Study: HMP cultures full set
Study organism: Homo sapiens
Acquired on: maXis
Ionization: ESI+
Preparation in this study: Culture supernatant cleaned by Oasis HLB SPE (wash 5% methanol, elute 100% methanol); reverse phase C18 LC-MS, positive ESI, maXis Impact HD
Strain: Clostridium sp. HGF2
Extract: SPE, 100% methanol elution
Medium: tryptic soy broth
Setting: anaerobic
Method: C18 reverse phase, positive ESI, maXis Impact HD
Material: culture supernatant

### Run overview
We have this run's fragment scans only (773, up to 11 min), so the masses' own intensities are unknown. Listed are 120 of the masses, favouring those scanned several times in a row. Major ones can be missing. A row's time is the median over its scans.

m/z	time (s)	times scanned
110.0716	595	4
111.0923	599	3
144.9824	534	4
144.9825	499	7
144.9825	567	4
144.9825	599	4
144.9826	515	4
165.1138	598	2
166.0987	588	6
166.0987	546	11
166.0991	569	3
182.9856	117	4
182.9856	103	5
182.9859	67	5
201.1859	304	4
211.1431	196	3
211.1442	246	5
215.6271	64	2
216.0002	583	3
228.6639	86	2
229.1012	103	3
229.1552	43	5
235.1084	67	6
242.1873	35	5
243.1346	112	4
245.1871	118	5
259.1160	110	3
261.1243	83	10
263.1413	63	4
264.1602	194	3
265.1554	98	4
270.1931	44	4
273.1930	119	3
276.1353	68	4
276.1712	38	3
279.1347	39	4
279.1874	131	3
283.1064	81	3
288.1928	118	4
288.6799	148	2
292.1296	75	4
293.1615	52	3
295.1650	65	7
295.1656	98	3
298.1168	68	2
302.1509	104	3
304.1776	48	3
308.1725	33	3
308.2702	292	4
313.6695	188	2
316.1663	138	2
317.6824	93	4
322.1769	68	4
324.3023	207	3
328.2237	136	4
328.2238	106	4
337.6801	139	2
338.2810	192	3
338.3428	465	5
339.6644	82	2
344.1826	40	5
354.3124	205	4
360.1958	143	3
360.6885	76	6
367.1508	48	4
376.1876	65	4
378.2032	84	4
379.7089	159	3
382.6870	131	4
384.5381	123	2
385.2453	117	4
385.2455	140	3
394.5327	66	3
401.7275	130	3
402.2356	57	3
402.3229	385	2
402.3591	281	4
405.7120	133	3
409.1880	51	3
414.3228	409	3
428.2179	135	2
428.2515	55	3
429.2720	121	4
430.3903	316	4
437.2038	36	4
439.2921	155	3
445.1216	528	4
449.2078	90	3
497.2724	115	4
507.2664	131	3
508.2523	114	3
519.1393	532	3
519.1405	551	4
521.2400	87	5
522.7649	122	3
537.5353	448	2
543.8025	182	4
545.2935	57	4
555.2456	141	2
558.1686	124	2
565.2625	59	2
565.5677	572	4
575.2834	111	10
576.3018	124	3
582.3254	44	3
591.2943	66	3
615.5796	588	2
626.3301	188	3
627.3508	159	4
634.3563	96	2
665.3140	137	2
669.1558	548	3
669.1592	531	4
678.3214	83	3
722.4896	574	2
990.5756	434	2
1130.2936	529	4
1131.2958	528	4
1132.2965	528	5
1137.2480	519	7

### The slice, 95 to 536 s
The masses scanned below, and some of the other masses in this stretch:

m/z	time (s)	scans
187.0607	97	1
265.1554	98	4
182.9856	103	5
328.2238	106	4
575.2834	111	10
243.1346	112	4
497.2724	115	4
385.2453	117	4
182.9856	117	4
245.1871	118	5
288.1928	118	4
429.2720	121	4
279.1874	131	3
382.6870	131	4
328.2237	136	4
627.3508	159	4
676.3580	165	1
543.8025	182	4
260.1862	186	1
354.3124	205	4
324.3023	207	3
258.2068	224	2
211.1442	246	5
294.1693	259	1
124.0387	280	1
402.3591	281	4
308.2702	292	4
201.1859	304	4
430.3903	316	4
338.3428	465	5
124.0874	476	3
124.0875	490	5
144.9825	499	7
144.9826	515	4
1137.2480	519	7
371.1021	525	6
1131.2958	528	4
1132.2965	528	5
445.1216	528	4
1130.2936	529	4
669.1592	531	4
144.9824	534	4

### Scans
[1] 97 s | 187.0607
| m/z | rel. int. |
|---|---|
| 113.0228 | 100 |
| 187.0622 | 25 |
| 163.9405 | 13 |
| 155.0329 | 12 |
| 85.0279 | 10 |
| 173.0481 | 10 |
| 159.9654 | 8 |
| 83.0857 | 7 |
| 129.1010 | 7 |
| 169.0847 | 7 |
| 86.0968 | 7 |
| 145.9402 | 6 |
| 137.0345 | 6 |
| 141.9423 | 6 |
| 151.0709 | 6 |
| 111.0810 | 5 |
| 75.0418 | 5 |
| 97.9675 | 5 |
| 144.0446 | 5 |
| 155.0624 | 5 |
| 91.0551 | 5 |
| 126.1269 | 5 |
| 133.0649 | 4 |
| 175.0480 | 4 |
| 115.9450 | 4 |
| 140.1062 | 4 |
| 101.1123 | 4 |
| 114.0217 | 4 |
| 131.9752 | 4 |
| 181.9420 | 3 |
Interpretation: Ion formula probably C8H11O5+. Confidence 0.61.
Annotated peaks: m/z 85.0279 C4H5O2+; m/z 91.0551 C7H7+ (CH4O5 lost); m/z 113.0228 C5H5O3+ (C3H6O2 lost); m/z 155.0329 C7H7O4+ (CH4O lost)

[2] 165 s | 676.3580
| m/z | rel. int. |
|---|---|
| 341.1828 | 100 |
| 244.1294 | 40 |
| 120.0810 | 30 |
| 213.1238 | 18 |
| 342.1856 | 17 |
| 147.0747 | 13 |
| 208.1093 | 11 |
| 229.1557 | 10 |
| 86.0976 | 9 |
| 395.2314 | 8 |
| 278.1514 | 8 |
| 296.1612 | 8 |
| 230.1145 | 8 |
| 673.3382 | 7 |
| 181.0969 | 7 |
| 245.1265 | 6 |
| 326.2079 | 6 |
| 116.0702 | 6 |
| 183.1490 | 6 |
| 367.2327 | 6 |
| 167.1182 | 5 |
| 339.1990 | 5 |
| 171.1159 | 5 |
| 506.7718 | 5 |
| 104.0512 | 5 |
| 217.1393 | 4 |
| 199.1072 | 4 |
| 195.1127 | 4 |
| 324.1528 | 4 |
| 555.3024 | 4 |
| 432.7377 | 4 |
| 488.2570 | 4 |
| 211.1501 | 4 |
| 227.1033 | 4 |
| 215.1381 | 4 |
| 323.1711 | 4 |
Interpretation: Low-mass fragments fit 120.0810 C8H10N+, 116.0702 C5H10NO2+. Commonly read as 120.0810 (phenylalanine immonium), though other structures fit. Formula: undetermined. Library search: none.

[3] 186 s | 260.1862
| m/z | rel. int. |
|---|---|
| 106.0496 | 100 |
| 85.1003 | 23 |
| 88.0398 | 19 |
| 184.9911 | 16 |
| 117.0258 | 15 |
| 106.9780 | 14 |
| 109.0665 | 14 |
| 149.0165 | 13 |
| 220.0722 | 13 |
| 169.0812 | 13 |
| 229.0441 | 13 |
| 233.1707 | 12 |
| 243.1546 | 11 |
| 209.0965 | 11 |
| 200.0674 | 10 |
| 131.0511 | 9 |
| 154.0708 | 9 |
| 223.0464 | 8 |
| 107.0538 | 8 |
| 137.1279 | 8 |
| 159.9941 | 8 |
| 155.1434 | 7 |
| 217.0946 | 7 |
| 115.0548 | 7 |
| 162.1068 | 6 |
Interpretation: Ion formula C13H26NO4+; adduct and structure open. Much of the strong signal is not assigned to this ion.

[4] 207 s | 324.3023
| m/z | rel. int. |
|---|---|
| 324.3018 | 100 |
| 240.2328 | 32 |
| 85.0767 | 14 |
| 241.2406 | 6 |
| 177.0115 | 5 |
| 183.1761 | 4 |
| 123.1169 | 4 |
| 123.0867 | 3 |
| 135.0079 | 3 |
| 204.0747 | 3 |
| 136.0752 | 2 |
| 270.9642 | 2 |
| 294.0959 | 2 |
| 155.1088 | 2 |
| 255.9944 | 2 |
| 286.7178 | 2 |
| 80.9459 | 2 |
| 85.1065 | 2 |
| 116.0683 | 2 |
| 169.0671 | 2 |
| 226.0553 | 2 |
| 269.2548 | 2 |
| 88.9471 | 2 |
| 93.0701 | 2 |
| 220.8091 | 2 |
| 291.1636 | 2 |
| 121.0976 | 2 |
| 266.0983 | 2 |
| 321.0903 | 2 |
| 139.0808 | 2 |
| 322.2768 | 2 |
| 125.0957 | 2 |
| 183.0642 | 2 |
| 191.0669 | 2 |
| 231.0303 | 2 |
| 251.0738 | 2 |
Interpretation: Low-mass fragments fit 123.1169 C9H15+, 93.0701 C7H9+, 85.0767 C4H9N2+. Candidate ion formulas, none certain: C19H38N3O+, score 0.12. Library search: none.

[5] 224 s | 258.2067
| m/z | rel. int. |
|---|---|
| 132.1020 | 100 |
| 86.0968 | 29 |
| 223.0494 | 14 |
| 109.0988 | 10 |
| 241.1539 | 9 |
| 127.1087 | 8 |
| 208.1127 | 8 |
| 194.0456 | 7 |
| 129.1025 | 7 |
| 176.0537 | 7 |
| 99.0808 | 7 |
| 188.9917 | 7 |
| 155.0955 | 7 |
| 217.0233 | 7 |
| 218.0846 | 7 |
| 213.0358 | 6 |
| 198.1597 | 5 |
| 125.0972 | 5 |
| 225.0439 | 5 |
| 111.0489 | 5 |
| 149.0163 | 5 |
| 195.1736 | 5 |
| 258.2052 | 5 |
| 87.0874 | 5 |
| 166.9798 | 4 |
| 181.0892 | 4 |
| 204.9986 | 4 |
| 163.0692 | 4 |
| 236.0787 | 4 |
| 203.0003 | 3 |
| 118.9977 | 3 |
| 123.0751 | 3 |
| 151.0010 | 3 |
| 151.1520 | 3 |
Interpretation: C14H28NO3+; most likely C14H27NO3 as [M+H]+. No structure assigned. Confidence 0.93. Likely class: Carboxylic acids and derivatives.
Annotated peaks: m/z 86.0968 C5H12N+; m/z 99.0808 C6H11O+; m/z 132.1020 C6H14NO2+; m/z 195.1736 C13H23O+ (CH5NO2 lost); m/z 258.2052 C14H28NO3+ (precursor)

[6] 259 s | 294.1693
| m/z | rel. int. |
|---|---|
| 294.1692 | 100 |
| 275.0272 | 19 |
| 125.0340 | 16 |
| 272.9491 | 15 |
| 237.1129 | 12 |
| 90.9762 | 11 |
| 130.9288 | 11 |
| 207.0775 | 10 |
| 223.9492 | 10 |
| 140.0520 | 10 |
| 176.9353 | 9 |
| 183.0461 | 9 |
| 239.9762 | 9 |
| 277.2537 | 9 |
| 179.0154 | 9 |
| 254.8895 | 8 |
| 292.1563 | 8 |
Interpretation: Ion formula probably C14H25NNaO4+. Another ion of the same compound would help confirm this.

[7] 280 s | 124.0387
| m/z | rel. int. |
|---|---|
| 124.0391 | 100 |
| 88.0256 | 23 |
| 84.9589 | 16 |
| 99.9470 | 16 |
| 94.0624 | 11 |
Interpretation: Ion formula probably C6H6NO2+. Possibly formed in the source.

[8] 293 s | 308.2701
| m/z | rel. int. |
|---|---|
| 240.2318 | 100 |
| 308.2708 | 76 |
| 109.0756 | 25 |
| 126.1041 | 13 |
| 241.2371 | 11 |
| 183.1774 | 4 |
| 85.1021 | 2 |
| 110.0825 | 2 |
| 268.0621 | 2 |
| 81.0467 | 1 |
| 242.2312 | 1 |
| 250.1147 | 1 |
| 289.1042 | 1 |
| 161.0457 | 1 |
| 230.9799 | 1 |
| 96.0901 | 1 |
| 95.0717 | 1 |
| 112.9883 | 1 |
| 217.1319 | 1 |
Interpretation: C18H34N3O+; most likely C18H33N3O as [M+H]+. No structure assigned. Confidence 0.95. Likely class: Fatty Acyls.
Annotated peaks: m/z 109.0756 C6H9N2+; m/z 240.2318 C15H30NO+ (C3H4N2 lost); m/z 308.2708 C18H34N3O+ (precursor)
Candidates for C18H33N3O [M+H]+, with the chance of each: CCCCCCCCCCCC(=O)NCCCn1cccn1 (in silico) 15%; N-(3-imidazol-1-ylpropyl)dodecanamide, CCCCCCCCCCCC(=O)NCCCn1ccnc1 8%; not listed 77%

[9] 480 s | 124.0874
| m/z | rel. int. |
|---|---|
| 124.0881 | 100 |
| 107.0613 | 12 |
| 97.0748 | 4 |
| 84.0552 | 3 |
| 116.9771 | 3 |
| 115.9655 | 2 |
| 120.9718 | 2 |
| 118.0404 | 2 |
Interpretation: C6H10N3+; most likely C6H9N3 as [M+H]+. No structure assigned. Confidence 0.99.
Annotated peaks: m/z 84.0552 C3H6N3+ (C3H4 lost); m/z 97.0748 C5H9N2+ (HCN lost); m/z 107.0613 C6H7N2+ (NH3 lost)
Candidates for C6H9N3 [M+H]+, with the chance of each: benzene-1,3,5-triamine, Nc1cc(N)cc(N)c1 44%; benzene-1,2,4-triamine, Nc1ccc(N)c(N)c1 8%; 3H-azepine-4,5-diamine, NC1=C(N)CC=NC=C1 6%; not listed 42%

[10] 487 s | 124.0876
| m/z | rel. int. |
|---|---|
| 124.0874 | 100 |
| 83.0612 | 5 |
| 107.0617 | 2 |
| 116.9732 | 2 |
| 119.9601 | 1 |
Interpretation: Ion formula C6H10N3+; adduct and structure open. Confidence 0.92.
Annotated peaks: m/z 83.0612 C4H7N2+ (C2H3N lost); m/z 124.0874 C6H10N3+ (precursor)

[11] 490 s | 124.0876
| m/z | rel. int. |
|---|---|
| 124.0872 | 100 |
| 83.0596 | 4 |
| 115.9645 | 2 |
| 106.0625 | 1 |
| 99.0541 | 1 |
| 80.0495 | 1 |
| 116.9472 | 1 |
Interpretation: Ion formula C6H10N3+; adduct and structure open. A better scan would help confirm this.

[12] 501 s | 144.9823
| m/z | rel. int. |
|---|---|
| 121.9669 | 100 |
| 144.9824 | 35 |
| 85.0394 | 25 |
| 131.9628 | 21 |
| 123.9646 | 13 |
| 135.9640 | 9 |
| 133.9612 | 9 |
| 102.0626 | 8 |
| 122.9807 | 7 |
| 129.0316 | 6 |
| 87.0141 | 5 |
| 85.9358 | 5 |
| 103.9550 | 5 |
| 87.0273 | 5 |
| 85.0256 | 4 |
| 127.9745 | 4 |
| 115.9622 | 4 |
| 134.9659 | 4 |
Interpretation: Likely inorganic or metal-containing ion. Confidence 0.80.

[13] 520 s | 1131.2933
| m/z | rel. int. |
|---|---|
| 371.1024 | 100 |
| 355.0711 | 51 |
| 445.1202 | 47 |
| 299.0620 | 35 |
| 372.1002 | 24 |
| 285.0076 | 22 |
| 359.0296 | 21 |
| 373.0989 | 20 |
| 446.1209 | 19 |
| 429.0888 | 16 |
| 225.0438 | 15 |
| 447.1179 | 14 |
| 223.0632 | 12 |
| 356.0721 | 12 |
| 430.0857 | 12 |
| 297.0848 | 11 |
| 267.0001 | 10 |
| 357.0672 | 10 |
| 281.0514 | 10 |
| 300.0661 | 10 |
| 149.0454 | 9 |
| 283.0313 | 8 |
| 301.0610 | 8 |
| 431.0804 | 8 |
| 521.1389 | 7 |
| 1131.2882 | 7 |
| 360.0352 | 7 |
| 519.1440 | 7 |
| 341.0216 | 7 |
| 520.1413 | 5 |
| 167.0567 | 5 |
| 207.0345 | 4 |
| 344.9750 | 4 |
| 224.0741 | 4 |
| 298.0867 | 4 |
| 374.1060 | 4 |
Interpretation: Likely siloxane background ion. Confidence 0.95.

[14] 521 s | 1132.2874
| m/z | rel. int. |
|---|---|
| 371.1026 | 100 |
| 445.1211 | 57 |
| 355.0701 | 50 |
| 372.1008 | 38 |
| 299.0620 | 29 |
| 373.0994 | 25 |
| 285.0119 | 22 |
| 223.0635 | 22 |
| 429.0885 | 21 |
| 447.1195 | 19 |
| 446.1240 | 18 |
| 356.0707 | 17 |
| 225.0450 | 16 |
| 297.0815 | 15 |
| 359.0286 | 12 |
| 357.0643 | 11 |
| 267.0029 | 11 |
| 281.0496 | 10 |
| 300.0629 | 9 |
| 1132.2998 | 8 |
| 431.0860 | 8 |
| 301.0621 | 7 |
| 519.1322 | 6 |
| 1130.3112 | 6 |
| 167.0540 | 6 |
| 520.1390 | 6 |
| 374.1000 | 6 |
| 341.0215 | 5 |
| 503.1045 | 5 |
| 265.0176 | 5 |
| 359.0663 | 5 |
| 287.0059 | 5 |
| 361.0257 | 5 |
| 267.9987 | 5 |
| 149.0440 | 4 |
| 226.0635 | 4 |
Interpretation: Likely siloxane background ion. Confidence 0.95.

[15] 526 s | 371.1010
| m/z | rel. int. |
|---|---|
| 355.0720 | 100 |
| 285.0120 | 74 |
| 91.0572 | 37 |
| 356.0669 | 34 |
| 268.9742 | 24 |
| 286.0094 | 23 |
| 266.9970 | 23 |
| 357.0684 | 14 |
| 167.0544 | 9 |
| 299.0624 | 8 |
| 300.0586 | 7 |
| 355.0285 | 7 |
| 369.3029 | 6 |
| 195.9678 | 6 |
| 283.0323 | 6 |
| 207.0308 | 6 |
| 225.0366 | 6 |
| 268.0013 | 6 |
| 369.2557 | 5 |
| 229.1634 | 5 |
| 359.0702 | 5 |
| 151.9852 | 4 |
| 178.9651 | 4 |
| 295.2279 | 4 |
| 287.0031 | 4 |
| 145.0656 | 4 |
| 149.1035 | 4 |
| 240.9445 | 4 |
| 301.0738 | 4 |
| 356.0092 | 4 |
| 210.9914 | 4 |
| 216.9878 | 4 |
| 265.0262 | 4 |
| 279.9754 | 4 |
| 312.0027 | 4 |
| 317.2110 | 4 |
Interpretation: Likely siloxane background ion. Confidence 0.95.

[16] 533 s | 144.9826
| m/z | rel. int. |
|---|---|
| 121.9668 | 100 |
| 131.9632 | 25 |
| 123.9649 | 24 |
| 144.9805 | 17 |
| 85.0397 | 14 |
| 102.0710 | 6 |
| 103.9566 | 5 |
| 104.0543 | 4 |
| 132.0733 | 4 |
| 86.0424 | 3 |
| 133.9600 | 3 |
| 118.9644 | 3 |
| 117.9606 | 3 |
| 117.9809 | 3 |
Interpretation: Likely inorganic or metal-containing ion. Confidence 0.80.

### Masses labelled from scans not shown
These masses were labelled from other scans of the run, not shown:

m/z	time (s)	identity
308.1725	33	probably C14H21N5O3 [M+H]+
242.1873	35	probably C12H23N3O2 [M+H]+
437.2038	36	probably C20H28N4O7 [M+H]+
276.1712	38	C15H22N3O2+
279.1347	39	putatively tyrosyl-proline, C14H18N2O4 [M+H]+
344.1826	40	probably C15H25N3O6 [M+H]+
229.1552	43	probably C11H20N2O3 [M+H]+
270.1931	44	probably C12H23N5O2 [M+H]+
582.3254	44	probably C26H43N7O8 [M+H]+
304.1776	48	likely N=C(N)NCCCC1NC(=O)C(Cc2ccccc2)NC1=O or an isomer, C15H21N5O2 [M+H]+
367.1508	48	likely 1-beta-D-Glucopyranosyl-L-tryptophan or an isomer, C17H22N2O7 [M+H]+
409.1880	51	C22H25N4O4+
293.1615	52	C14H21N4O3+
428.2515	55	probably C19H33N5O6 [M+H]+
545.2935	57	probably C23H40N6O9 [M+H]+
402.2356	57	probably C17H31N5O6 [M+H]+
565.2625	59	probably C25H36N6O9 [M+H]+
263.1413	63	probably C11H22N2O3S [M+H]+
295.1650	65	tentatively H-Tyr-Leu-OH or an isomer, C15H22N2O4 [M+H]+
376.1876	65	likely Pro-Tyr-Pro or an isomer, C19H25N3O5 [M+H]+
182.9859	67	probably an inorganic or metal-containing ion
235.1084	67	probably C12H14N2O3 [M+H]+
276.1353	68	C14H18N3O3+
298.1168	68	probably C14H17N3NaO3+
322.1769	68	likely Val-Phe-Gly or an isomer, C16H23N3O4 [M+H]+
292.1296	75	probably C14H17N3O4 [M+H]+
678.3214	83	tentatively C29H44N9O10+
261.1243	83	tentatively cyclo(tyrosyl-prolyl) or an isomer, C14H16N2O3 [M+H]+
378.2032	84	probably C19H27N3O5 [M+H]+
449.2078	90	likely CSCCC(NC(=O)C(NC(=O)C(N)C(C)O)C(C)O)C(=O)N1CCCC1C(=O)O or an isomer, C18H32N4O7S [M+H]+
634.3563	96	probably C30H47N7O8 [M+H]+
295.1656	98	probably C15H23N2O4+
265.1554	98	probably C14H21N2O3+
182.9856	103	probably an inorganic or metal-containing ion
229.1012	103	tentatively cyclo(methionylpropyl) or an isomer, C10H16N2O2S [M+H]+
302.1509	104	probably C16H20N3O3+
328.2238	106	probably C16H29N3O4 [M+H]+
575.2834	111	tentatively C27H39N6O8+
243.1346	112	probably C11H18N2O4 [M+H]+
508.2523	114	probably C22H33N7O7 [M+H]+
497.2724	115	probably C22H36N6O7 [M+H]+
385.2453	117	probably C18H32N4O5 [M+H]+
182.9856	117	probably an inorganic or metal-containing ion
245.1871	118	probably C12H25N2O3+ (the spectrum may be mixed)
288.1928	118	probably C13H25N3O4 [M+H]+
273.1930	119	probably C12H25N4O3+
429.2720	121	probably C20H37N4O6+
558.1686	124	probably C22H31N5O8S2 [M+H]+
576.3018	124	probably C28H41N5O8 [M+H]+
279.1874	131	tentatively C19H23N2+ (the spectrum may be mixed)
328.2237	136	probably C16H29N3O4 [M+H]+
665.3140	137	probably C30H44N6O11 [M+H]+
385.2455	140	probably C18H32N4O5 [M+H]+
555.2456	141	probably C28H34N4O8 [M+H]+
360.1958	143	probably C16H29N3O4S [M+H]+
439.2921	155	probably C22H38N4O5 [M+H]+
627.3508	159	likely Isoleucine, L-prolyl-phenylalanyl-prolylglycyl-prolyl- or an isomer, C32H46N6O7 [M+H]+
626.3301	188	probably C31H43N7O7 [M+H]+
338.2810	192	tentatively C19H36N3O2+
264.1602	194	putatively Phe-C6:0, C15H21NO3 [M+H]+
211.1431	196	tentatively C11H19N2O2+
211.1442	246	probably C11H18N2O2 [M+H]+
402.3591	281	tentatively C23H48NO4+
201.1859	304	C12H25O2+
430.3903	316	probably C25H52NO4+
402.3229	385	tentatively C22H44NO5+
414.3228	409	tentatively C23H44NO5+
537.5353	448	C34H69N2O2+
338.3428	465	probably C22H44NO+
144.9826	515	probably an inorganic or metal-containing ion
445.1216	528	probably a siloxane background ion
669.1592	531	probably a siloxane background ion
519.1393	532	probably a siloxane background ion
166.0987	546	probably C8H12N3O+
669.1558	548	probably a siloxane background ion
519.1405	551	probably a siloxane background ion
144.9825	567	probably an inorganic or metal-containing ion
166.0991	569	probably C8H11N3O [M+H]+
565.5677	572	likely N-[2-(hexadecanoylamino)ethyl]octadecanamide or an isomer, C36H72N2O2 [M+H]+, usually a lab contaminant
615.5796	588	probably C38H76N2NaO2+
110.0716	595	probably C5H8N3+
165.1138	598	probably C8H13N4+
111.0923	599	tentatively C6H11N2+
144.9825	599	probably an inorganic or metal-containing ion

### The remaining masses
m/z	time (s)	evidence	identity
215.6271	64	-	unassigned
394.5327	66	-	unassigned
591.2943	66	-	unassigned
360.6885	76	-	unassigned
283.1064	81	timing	probably [M+Na]+ of the molecule that gives 261.1243 (tentatively cyclo(tyrosyl-prolyl) or an isomer)
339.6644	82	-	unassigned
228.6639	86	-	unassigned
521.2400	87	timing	probably [2M+H]+ of the molecule that gives 261.1243 (tentatively cyclo(tyrosyl-prolyl) or an isomer)
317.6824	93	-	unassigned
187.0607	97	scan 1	tentatively C8H11O5+
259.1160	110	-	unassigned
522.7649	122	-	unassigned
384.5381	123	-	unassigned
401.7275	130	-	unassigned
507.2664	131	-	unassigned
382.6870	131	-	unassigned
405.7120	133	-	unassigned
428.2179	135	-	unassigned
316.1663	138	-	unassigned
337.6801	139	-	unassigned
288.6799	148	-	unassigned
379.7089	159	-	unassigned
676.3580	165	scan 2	unassigned
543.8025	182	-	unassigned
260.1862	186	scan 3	probably C13H26NO4+ (the spectrum may be mixed)
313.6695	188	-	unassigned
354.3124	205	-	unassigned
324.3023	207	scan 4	unassigned
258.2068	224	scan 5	probably C14H27NO3 [M+H]+
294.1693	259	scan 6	tentatively C14H25NNaO4+
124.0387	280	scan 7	tentatively C6H6NO2+
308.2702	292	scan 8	probably C18H33N3O [M+H]+
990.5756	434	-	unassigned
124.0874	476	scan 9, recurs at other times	probably C6H9N3 [M+H]+ (perhaps background, or a peak's tail)
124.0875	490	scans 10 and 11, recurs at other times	C6H10N3+ (perhaps background, or a peak's tail)
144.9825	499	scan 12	probably an inorganic or metal-containing ion
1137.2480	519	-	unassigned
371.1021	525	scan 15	probably a siloxane background ion
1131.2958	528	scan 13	probably a siloxane background ion
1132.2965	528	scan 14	probably a siloxane background ion
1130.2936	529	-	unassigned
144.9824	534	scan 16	probably an inorganic or metal-containing ion
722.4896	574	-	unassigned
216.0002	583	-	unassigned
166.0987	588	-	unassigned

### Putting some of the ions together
- At 83 s, 3 masses probably come from one molecule, tentatively cyclo(tyrosyl-prolyl) or an isomer (C14H16N2O3): 261.1243 [M+H]+, 283.1064 [M+Na]+ and 521.2400 [2M+H]+.